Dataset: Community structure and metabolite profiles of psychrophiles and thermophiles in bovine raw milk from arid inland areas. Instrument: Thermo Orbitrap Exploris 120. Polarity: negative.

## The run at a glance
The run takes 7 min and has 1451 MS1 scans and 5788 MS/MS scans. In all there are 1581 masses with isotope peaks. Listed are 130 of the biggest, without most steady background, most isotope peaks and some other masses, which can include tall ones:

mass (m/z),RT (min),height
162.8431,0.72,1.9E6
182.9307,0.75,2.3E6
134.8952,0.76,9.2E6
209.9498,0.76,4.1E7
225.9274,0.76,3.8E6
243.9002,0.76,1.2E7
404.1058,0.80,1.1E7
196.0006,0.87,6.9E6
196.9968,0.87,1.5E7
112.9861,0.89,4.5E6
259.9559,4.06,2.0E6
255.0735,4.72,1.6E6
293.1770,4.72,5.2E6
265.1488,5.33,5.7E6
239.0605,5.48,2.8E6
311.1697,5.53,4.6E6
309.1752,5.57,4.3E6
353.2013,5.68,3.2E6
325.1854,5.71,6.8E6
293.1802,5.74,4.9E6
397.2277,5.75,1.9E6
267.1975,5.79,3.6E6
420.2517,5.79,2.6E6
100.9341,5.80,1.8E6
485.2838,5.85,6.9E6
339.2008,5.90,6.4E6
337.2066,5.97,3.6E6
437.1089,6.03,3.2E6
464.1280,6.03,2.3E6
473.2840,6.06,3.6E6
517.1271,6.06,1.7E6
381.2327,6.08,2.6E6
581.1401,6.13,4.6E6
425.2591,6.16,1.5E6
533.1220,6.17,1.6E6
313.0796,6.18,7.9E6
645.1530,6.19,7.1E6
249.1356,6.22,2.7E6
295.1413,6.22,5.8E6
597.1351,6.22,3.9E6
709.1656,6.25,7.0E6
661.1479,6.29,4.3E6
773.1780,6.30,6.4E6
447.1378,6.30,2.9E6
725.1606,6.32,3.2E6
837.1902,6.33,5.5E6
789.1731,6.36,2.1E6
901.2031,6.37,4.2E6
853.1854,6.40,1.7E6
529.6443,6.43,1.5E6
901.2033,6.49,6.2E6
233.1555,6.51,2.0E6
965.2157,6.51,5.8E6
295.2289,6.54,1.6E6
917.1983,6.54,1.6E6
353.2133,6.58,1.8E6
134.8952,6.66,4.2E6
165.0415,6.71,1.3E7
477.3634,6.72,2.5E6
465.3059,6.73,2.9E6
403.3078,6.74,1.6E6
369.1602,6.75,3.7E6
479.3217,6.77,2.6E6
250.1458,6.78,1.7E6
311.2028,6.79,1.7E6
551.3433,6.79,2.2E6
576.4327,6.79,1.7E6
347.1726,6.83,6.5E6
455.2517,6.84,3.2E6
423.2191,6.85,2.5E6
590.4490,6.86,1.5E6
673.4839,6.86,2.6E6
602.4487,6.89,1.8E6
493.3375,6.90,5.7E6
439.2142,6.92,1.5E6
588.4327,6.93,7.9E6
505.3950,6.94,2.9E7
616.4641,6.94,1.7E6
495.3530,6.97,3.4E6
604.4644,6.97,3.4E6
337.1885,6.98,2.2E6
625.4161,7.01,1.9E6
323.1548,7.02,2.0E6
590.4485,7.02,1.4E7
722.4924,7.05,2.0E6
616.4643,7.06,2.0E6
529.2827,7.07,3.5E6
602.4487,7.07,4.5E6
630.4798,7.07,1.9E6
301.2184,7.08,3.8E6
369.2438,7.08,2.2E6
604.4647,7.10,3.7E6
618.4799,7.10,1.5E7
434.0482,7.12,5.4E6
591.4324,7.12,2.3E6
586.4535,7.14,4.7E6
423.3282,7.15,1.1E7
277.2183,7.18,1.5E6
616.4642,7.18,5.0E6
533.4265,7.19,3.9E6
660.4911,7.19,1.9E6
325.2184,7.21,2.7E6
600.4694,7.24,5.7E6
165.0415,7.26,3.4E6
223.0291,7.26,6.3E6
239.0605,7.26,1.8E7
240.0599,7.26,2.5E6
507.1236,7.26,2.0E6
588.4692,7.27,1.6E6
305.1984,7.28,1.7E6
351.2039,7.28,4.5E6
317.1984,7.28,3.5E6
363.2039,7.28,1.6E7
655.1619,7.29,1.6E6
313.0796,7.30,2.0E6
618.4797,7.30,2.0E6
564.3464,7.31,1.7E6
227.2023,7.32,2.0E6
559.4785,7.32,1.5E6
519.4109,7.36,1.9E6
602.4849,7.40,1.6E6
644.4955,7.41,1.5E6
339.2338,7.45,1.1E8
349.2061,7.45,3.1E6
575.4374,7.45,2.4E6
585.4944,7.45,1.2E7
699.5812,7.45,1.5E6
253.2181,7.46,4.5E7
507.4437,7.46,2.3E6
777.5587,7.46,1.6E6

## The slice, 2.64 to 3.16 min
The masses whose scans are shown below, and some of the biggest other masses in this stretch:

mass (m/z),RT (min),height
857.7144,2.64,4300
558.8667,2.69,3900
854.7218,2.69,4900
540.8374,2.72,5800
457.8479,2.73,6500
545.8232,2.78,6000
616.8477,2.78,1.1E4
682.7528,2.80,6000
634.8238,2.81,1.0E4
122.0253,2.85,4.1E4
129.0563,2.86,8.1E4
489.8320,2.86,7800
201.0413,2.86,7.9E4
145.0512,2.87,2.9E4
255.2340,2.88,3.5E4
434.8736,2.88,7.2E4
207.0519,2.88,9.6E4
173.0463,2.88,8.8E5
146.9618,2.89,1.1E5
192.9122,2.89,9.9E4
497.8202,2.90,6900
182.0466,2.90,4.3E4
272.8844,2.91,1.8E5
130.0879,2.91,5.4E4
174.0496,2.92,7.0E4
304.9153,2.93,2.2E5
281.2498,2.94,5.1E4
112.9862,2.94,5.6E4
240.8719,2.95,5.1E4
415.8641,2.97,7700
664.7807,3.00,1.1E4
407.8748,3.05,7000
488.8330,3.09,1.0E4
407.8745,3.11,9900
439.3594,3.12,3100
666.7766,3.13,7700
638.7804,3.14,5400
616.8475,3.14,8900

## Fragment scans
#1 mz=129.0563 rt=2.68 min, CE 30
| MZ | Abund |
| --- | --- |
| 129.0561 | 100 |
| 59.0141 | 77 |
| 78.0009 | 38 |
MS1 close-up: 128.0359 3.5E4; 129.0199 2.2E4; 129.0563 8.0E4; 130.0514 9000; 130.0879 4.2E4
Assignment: Composition C6H9O3-; not identified further.
Annotated peaks: 129.0561: C6H9O3- precursor; 59.0141: C2H3O2- (loss of C4H6O)

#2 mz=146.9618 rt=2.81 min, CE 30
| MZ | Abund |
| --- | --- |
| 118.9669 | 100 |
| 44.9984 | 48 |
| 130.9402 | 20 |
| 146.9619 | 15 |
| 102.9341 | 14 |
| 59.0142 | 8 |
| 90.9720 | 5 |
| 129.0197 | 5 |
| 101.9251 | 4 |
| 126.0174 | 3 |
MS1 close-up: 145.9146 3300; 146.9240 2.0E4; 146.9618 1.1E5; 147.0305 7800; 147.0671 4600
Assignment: Mass differences fit CO to 118.9669. Formula: undetermined. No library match.

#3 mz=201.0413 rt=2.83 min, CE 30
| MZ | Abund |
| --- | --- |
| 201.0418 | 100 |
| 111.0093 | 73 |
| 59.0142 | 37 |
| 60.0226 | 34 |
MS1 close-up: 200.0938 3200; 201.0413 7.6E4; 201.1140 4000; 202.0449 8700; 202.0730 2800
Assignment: Composition C8H9O6-; not identified further.
Annotated peaks: 201.0418: C8H9O6- precursor; 111.0093: C5H3O3- (loss of C3H6O3); 59.0142: C2H3O2-
Candidates for C8H10O6 [M-H]-, with the chance of each: [5-(2-hydroxyethyl)-2-oxo-1,3-dioxol-4-yl]methyl acetate, CC(=O)OCc1oc(=O)oc1CCO (0.08); 4-(1-acetyloxyethoxy)-4-oxobut-2-enoic acid, CC(=O)OC(C)OC(=O)C=CC(=O)O (0.05); 2-acetyloxycyclobutane-1,1-dicarboxylic acid, CC(=O)OC1CCC1(C(=O)O)C(=O)O (0.04); something else (0.83)

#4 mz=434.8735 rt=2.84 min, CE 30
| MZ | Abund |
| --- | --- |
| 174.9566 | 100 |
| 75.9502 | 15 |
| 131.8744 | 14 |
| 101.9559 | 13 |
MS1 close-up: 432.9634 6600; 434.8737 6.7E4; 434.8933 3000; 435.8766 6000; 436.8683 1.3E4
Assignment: Likely inorganic or metal-containing ion.

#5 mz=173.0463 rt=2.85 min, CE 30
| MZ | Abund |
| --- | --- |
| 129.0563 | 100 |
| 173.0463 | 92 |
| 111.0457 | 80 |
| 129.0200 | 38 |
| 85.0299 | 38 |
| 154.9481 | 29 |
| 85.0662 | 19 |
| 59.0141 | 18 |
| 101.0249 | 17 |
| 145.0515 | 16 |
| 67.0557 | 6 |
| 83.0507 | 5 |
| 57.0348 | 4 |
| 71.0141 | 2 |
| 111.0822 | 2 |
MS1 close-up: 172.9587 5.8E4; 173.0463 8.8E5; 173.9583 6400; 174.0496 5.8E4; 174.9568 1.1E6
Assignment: Composition C7H9O5-; not identified further.
Annotated peaks: 173.0463: C7H9O5- precursor; 145.0515: C6H9O4- (loss of CO); 129.0563: C6H9O3- (loss of CO2); 129.0200: C5H5O4- (loss of C2H4O); 111.0457: C6H7O2- (loss of CH2O3); 101.0249: C4H5O3- (loss of C3H4O2); 85.0662: C5H9O- (loss of C2O4); 85.0299: C4H5O2- (loss of C3H4O3); 83.0507: C5H7O- (loss of C2H2O4); 67.0557: C5H7-; 59.0141: C2H3O2-; 57.0348: C3H5O-

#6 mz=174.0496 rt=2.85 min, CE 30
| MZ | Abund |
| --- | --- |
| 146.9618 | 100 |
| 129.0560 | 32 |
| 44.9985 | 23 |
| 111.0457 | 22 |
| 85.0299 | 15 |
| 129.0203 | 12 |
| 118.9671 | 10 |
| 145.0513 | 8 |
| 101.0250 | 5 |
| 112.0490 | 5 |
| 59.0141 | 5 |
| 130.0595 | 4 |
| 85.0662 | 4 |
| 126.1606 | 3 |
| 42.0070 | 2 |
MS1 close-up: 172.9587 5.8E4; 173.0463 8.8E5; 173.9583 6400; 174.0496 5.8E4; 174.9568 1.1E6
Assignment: Composition C7H9O5-; not identified further. The selected precursor is its M+1 isotope peak.

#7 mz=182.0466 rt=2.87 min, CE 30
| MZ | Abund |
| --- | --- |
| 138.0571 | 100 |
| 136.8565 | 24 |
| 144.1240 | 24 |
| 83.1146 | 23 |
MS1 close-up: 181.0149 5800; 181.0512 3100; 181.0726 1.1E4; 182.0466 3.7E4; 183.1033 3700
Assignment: Likely formula C8H9NO4 ([M-H]-, ion C8H8NO4-).
Annotated peaks: 138.0571: C7H8NO2- (loss of CO2)

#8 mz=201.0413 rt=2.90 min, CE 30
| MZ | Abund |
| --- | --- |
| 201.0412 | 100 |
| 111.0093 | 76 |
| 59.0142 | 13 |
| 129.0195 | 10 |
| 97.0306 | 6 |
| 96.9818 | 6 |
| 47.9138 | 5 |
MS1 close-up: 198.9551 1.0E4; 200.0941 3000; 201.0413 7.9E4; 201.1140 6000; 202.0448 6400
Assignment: Composition C8H9O6-; not identified further.
Annotated peaks: 201.0412: C8H9O6- precursor; 129.0195: C5H5O4- (loss of C3H4O2); 111.0093: C5H3O3- (loss of C3H6O3); 97.0306: C5H5O2-; 59.0142: C2H3O2-
Candidates for C8H10O6 [M-H]-, with the chance of each: 3-ethoxycarbonylpent-2-enedioic acid, CCOC(=O)C(=CC(=O)O)CC(=O)O (0.17); something else (0.83)

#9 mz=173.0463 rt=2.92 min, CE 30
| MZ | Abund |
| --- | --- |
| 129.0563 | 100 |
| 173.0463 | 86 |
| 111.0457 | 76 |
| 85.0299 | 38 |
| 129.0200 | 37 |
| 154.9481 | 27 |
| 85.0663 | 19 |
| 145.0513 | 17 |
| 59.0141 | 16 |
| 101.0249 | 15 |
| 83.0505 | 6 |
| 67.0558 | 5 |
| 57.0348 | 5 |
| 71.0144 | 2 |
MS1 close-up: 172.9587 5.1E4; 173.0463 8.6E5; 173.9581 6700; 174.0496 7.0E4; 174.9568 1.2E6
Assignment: Composition C7H9O5-; not identified further.
Annotated peaks: 173.0463: C7H9O5- precursor; 145.0513: C6H9O4- (loss of CO); 129.0563: C6H9O3- (loss of CO2); 129.0200: C5H5O4- (loss of C2H4O); 111.0457: C6H7O2- (loss of CH2O3); 101.0249: C4H5O3- (loss of C3H4O2); 85.0663: C5H9O- (loss of C2O4); 85.0299: C4H5O2- (loss of C3H4O3); 83.0505: C5H7O- (loss of C2H2O4); 67.0558: C5H7-; 59.0141: C2H3O2-; 57.0348: C3H5O-

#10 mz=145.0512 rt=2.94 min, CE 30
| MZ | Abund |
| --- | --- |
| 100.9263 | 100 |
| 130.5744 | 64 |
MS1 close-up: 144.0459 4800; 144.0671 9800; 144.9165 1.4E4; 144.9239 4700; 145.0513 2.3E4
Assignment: Composition C6H9O4-; not identified further. This scan alone may not settle the call. Some main peaks are unassigned, so the spectrum may be mixed. The spectrum may be mixed.

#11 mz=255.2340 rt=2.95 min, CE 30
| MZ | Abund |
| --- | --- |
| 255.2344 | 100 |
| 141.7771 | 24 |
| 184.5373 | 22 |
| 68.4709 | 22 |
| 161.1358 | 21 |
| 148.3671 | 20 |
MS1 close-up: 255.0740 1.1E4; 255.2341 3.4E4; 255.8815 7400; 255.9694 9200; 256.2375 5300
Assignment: Tentative composition C16H31O2-. This scan alone may not settle the call. Some main peaks are unassigned, so the spectrum may be mixed.

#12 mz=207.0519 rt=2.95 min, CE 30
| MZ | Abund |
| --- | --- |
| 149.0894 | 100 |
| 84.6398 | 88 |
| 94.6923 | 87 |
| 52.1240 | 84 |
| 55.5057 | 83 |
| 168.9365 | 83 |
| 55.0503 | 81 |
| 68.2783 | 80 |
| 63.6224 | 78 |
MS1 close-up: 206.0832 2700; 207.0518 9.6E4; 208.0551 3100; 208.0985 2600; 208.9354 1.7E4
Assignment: Tentative composition C7H11O7-. Some main peaks are unassigned, so the spectrum may be mixed.

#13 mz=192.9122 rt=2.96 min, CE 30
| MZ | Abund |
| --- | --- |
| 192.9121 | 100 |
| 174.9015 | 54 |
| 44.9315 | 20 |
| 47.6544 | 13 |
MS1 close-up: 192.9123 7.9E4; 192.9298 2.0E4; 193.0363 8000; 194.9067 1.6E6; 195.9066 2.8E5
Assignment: Likely inorganic or metal-containing ion. This scan alone may not settle the call.

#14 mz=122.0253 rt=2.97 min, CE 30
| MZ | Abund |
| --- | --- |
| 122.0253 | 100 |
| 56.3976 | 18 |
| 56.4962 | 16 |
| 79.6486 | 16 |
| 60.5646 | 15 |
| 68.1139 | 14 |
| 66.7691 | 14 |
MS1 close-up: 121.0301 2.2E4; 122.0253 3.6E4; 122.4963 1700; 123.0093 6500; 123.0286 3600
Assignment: Composition C6H4NO2-; not identified further. This scan alone may not settle the call.

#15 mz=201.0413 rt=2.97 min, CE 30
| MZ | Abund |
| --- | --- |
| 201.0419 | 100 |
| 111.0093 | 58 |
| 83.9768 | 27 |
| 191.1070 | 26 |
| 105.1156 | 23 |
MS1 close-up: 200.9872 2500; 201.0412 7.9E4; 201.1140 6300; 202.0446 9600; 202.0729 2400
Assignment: Tentative composition C8H9O6-.

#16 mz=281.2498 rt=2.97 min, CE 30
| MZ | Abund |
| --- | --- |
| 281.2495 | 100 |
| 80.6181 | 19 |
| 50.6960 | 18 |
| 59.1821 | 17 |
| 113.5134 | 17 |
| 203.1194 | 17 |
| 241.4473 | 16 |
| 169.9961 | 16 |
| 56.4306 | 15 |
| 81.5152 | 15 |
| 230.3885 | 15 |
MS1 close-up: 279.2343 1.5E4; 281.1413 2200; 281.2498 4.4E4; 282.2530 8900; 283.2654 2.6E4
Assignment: Composition C18H33O2-; not identified further. This scan alone may not settle the call. Some main peaks are unassigned, so the spectrum may be mixed.

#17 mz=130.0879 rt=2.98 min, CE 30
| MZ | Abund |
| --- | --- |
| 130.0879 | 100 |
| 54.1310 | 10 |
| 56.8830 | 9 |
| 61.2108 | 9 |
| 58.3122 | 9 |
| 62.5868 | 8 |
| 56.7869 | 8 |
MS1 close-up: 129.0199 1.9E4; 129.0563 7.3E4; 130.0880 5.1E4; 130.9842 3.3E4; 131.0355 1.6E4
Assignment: Composition C6H12NO2-; not identified further. This scan alone may not settle the call.

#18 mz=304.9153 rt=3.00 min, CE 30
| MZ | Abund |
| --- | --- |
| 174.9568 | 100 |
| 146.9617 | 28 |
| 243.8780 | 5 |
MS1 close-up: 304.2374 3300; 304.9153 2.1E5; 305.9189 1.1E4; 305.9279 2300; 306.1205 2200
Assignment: Likely inorganic or metal-containing ion. This scan alone may not settle the call.

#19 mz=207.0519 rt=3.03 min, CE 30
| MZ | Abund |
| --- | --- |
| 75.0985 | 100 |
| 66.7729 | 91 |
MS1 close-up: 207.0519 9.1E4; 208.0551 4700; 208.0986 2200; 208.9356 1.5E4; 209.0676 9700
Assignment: Tentative composition C7H11O7-. This scan alone may not settle the call. Some main peaks are unassigned, so the spectrum may be mixed.

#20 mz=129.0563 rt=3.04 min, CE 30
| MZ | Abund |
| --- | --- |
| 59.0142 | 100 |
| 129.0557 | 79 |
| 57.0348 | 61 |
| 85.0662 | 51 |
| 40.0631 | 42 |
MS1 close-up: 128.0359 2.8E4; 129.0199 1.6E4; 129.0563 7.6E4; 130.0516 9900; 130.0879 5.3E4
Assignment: Composition C6H9O3-; not identified further.
Annotated peaks: 129.0557: C6H9O3- precursor; 85.0662: C5H9O- (loss of CO2); 59.0142: C2H3O2- (loss of C4H6O); 57.0348: C3H5O- (loss of C3H4O2)

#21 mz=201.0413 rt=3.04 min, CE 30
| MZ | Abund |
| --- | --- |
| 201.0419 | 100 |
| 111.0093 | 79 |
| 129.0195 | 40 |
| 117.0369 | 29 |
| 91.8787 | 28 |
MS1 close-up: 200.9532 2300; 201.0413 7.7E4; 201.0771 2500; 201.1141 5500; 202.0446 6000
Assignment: Composition C8H9O6-; not identified further.
Annotated peaks: 201.0419: C8H9O6- precursor; 129.0195: C5H5O4- (loss of C3H4O2); 111.0093: C5H3O3- (loss of C3H6O3)

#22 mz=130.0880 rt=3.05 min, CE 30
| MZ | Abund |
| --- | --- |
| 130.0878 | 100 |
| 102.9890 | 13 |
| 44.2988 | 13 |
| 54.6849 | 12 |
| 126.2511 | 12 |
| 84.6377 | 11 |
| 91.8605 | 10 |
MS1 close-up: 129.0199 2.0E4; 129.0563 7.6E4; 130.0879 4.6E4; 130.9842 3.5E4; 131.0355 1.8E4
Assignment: Tentative composition C6H12NO2-. This scan alone may not settle the call.

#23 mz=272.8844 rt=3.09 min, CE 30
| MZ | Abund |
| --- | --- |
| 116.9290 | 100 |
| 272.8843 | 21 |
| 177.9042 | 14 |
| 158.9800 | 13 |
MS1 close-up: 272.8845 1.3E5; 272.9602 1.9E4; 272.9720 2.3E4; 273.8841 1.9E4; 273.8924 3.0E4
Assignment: Likely inorganic or metal-containing ion.

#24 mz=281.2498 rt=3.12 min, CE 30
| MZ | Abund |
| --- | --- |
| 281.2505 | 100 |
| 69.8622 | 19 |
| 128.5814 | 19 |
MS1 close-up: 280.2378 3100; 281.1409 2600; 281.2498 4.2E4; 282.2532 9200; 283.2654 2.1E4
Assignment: Composition C18H33O2-; not identified further. This scan alone may not settle the call.

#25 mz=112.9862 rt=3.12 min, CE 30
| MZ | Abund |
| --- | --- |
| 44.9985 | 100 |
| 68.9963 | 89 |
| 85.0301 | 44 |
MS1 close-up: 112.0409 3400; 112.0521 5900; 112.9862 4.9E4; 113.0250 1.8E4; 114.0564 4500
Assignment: Composition C2F3O2-; not identified further. Some main peaks are unassigned, so the spectrum may be mixed.

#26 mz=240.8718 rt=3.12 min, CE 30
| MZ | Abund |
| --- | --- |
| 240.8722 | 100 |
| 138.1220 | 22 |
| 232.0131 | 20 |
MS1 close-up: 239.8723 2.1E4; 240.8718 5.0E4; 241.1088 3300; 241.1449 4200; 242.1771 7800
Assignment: Likely inorganic or metal-containing ion. This scan alone may not settle the call.

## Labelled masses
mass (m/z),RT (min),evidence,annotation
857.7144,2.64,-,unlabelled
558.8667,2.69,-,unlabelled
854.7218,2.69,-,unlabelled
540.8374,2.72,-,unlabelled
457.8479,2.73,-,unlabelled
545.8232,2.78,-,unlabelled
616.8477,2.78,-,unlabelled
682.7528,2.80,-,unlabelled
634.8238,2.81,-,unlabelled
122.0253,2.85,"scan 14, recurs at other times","probably C6H4NO2- (perhaps background, or a peak's tail)"
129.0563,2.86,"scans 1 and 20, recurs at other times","C6H9O3- (perhaps background, or a peak's tail)"
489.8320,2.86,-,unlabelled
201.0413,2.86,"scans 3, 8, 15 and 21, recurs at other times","C8H9O6- (perhaps background, or a peak's tail)"
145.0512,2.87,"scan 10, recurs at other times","probably C6H9O4- (the spectrum may be mixed) (perhaps background, or a peak's tail)"
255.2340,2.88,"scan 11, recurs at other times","tentatively C16H31O2- (the spectrum may be mixed) (perhaps background, or a peak's tail)"
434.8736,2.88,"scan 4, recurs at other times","probably an inorganic or metal-containing ion (perhaps background, or a peak's tail)"
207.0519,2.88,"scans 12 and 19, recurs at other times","tentatively C7H11O7- (the spectrum may be mixed) (perhaps background, or a peak's tail)"
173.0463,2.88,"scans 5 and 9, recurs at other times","C7H9O5- (perhaps background, or a peak's tail)"
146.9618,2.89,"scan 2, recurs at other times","unlabelled (perhaps background, or a peak's tail)"
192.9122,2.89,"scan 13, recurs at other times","probably an inorganic or metal-containing ion (perhaps background, or a peak's tail)"
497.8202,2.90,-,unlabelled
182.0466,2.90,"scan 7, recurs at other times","probably C8H9NO4 [M-H]- (perhaps background, or a peak's tail)"
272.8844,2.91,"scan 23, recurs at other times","probably an inorganic or metal-containing ion (perhaps background, or a peak's tail)"
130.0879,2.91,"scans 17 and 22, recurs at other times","probably C6H12NO2- (perhaps background, or a peak's tail)"
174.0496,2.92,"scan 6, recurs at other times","perhaps an isotope peak of C7H9O5- (perhaps background, or a peak's tail)"
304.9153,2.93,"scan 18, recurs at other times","probably an inorganic or metal-containing ion (perhaps background, or a peak's tail)"
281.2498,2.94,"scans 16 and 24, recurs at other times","probably C18H33O2- (the spectrum may be mixed) (perhaps background, or a peak's tail)"
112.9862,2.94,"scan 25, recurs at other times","probably C2F3O2- (the spectrum may be mixed) (perhaps background, or a peak's tail)"
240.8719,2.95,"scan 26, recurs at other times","probably an inorganic or metal-containing ion (perhaps background, or a peak's tail)"
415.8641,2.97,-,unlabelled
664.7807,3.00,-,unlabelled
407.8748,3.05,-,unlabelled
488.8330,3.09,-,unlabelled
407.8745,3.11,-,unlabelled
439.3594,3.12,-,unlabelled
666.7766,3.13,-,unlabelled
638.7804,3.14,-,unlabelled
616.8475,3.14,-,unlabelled